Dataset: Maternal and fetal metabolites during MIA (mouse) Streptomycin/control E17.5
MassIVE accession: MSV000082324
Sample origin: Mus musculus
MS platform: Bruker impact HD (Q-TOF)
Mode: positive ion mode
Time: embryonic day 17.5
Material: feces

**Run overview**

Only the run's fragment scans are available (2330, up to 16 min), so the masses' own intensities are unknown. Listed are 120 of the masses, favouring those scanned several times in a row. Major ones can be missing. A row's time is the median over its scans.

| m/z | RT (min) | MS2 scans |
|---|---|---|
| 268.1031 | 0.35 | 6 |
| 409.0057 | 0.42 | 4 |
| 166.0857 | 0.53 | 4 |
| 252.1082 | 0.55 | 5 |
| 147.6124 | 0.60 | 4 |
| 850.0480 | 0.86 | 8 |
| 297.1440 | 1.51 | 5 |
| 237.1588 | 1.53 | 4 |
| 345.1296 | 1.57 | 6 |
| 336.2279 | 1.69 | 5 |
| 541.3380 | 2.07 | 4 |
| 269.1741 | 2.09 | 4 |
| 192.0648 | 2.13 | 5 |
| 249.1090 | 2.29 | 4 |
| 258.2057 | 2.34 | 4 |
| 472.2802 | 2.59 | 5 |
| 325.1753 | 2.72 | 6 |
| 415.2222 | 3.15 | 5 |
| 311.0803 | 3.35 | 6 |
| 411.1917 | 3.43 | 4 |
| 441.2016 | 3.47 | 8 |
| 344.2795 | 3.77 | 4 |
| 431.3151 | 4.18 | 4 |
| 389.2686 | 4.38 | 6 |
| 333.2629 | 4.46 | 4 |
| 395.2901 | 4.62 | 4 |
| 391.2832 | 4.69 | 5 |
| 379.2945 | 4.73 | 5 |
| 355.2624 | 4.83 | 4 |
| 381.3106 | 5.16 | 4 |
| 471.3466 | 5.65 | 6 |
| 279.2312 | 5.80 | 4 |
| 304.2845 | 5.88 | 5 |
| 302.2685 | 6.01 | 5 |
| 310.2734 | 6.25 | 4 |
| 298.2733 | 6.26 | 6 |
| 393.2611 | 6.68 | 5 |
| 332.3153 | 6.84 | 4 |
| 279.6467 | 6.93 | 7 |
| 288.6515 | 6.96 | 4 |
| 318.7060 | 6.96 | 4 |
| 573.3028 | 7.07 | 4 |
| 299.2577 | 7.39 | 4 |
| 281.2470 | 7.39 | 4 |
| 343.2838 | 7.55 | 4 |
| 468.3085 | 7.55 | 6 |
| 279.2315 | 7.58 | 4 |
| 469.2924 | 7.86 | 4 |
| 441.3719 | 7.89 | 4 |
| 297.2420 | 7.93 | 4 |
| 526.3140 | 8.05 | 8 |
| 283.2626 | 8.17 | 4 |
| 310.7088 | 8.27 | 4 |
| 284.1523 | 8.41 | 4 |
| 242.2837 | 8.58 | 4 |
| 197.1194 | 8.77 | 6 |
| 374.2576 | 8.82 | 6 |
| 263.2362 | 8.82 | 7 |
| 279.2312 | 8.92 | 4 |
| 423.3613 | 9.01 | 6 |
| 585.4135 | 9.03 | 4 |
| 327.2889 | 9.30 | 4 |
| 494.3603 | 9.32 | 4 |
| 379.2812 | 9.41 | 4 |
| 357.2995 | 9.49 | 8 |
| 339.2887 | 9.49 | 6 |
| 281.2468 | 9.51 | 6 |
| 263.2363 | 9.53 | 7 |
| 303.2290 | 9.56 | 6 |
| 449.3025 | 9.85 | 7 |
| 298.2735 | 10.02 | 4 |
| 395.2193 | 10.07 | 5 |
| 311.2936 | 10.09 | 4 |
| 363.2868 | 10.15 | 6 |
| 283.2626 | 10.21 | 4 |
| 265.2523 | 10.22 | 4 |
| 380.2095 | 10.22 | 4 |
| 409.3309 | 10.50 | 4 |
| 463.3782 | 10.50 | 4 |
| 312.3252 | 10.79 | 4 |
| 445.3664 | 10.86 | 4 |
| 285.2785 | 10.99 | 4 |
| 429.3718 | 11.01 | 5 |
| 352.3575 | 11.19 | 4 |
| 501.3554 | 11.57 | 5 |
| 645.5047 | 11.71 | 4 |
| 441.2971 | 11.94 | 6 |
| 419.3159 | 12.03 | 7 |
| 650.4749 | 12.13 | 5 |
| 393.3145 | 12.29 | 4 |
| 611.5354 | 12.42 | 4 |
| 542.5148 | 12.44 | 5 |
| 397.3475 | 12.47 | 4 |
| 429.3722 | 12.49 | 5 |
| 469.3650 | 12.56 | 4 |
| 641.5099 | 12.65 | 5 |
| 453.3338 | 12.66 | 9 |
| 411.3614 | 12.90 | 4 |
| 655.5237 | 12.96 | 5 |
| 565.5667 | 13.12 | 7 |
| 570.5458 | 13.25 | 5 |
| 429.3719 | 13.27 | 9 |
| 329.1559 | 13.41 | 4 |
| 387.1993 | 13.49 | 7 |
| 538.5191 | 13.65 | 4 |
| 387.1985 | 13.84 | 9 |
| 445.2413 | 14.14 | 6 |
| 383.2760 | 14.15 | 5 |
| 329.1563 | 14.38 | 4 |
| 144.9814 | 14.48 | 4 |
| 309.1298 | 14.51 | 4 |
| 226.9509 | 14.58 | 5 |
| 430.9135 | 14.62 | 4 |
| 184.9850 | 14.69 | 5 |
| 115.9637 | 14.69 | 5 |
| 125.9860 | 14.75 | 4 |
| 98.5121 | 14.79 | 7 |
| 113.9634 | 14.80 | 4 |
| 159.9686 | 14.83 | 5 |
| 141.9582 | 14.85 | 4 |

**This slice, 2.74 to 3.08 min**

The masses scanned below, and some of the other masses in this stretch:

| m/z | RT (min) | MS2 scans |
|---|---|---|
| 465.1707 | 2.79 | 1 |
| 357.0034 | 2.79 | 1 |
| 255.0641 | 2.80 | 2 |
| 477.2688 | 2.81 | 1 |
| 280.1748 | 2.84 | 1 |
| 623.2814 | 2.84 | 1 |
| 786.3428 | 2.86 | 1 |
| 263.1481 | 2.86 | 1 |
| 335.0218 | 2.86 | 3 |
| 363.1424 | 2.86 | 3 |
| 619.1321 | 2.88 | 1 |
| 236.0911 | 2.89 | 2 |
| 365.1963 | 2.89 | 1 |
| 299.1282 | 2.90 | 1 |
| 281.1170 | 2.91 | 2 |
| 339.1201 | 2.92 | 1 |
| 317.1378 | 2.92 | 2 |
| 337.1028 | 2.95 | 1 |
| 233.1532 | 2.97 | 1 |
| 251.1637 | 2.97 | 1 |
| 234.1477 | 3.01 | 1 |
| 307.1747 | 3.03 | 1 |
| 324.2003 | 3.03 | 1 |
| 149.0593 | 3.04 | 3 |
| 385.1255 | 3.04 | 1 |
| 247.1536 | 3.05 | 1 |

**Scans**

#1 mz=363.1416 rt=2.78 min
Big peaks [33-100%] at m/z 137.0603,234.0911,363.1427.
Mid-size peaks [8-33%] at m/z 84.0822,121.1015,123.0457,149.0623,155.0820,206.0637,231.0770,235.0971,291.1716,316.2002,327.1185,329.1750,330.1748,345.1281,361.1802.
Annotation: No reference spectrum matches. No formula scored well. Low-mass fragments fit 121.1015 C9H13+.

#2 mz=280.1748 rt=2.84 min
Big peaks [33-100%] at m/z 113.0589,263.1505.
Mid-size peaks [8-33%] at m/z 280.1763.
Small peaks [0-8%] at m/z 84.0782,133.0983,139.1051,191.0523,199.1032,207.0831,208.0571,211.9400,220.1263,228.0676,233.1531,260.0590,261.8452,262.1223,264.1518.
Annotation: Ion formula probably C12H26NO6+. Another ion of the same compound would help confirm this. Confidence 0.76.

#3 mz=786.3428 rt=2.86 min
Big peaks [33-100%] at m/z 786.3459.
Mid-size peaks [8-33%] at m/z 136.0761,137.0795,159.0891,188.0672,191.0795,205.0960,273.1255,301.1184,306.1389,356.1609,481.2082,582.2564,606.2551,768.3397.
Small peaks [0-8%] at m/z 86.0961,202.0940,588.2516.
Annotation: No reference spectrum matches. No formula scored well. Low-mass fragments fit 136.0761 C8H10NO+, 86.0961 C5H12N+.

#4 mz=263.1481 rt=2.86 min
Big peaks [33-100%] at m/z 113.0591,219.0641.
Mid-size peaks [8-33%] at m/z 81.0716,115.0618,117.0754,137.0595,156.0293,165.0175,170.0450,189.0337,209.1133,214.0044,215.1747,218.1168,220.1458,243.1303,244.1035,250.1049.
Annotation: Assigned ions: 137.0595 C8H9O2+, 113.0591 C6H9O2+. Ion formula probably C12H23O6+.

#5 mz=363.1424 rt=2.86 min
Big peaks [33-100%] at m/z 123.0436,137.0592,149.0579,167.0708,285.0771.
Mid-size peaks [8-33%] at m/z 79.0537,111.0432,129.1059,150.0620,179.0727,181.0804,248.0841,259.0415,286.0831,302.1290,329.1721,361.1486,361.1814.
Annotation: Ion formula probably C19H23O7+. Some main peaks are unassigned, so the spectrum may be mixed.

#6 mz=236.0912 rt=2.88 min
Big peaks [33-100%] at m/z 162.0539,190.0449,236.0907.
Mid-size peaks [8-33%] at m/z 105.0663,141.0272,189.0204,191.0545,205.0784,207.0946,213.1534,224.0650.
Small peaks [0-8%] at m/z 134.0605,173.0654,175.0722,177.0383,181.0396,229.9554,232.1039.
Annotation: Assigned ions: 162.0539 C9H8NO2+, 134.0605 C8H8NO+. Ion formula probably C12H14NO4+.

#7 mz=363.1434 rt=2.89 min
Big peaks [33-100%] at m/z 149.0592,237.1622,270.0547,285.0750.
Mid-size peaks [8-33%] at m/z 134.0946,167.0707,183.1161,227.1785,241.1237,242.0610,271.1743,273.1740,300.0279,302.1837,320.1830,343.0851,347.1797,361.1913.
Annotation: Ion formula probably C19H23O7+.

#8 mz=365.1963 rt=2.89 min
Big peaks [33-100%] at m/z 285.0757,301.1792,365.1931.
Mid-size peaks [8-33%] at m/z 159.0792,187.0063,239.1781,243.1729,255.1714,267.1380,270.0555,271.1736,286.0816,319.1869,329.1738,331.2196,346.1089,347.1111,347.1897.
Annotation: Fragments: 301.1792 C19H25O3+, 267.1380 C18H19O2+, 239.1781 C18H23+. Ion formula probably C20H29O6+.

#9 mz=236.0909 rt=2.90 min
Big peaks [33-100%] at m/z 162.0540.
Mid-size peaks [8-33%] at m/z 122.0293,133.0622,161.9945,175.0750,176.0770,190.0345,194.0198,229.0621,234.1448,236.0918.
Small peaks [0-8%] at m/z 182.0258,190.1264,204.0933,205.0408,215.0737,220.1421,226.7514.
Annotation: C12H14NO4+; most likely C12H13NO4 as [M+H]+. No structure assigned. Confidence 0.72.

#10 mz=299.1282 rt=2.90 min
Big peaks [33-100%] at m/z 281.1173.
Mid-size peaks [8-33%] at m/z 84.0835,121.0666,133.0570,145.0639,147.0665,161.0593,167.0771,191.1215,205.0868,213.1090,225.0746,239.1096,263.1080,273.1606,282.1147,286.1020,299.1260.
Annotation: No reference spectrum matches. No formula scored well. Neutral losses: H2O to 281.1173, 2 H2O to 263.1080.

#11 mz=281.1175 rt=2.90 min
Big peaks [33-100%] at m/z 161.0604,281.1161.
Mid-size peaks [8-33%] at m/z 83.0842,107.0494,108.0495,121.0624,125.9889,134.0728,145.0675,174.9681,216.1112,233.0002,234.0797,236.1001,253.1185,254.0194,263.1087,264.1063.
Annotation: Ion formula probably C18H17O3+. A better scan would help confirm this.

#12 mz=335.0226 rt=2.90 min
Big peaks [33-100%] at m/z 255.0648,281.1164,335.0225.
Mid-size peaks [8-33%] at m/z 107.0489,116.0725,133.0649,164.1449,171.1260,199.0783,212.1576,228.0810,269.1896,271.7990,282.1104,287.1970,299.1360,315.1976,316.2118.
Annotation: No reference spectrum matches. No formula scored well. Neutral losses: SO3 to 255.0648. Low-mass fragments fit 107.0489 C7H7O+.

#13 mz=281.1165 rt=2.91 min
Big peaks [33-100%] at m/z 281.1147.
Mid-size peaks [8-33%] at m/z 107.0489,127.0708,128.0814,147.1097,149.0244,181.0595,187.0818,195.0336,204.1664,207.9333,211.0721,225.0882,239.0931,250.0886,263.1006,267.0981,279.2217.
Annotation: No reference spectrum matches. No formula scored well. Low-mass fragments fit 128.0814 C5H10N3O+, 107.0489 C7H7O+.

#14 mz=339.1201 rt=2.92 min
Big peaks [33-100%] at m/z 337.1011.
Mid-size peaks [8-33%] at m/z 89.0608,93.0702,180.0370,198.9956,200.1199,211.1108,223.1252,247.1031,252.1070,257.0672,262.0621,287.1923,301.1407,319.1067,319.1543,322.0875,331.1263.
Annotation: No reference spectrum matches. No formula scored well. Low-mass fragments fit 93.0702 C7H9+.

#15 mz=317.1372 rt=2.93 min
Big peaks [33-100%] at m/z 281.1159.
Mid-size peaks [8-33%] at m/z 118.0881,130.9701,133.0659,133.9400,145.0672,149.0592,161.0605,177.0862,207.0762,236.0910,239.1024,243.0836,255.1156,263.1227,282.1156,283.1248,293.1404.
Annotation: Assigned ions: 281.1159 C18H17O3+, 149.0592 C9H9O2+. Ion formula probably C18H21O5+.

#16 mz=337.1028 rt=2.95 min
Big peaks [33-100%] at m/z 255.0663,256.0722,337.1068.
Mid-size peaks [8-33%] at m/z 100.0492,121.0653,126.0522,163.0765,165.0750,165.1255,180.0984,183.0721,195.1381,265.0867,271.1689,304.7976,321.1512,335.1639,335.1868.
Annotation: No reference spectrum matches. No formula scored well. Low-mass fragments fit 121.0653 C8H9O+.

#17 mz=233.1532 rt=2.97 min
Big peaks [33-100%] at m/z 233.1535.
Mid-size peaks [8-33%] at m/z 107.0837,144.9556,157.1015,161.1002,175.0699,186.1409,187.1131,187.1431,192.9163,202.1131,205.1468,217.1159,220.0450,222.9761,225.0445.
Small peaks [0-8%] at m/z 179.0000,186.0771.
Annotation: Composition C15H21O2+; not identified further. A better scan would help confirm this.

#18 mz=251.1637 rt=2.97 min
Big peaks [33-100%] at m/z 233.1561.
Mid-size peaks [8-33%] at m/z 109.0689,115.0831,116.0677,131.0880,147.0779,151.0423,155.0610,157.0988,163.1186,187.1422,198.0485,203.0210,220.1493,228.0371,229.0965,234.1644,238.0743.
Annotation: Ion formula probably C15H23O3+. Some main peaks are unassigned, so the spectrum may be mixed.

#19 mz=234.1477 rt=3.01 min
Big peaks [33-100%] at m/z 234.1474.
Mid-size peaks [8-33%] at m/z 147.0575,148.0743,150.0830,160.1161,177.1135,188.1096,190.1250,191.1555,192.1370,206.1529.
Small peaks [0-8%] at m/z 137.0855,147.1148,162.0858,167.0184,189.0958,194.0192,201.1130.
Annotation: Ion formula probably C14H20NO2+.

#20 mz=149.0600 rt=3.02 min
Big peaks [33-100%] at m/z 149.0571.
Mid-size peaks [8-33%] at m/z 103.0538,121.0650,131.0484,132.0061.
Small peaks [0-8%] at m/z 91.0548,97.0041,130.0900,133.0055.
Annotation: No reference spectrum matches. Candidate ion formulas, none certain: C9H9O2+, score 0.91. Under C9H9O2+: fragments: 131.0484 C9H7O+, 121.0650 C8H9O+, 103.0538 C8H7+. Neutral losses: H2O to 131.0484, CO to 121.0650, CH2O2 to 103.0538.

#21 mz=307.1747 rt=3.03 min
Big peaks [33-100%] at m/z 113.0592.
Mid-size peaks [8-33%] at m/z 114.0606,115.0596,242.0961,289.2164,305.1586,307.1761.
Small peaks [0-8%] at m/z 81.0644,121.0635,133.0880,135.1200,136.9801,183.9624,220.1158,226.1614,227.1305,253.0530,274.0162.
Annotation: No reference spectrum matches. Candidate ion formulas, none certain: C15H23N4O3+, score 0.13.

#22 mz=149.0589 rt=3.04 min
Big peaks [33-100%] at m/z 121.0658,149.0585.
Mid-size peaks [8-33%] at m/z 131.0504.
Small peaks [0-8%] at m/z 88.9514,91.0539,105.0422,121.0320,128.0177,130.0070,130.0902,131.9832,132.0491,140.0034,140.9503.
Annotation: Composition C9H9O2+; not identified further. A better scan would help confirm this.

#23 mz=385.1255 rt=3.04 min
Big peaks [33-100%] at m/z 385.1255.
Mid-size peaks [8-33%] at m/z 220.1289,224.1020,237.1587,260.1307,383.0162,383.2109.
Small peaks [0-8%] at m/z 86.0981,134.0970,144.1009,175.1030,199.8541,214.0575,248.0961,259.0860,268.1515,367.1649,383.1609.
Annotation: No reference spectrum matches. No formula scored well.

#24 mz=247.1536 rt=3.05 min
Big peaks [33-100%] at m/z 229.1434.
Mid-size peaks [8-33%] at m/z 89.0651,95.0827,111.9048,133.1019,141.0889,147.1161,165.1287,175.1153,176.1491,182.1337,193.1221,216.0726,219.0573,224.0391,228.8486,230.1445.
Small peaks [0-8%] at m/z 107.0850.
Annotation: Composition C12H23O5+; not identified further. Confidence 0.95.

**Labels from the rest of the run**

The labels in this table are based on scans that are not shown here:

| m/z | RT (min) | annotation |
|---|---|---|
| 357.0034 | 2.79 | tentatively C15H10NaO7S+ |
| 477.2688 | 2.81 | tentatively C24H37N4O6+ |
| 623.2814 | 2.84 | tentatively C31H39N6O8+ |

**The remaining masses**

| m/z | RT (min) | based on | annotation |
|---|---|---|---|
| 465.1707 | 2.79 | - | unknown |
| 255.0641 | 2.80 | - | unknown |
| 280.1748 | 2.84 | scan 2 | tentatively C12H26NO6+ |
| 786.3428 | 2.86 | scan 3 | unknown |
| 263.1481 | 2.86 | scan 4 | tentatively C12H23O6+ |
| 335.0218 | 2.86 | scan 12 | unknown |
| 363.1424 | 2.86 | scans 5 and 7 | tentatively C19H23O7+ (the spectrum may be mixed) |
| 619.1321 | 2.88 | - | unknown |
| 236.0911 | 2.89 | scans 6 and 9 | probably C12H13NO4 [M+H]+ |
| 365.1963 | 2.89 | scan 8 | tentatively C20H29O6+ |
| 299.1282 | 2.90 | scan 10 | unknown |
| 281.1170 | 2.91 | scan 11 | tentatively C18H17O3+ |
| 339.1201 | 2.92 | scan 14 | unknown |
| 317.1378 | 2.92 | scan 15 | tentatively C18H21O5+ |
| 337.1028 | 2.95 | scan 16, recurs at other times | unknown (perhaps background, or a peak's tail) |
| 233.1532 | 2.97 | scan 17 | probably C15H21O2+ |
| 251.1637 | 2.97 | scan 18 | tentatively C15H23O3+ (the spectrum may be mixed) |
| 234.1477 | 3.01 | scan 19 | tentatively C14H20NO2+ |
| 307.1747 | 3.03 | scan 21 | unknown |
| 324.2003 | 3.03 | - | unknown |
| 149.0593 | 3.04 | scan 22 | probably C9H9O2+ |
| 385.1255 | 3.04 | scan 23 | unknown |
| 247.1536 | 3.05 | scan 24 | C12H23O5+ |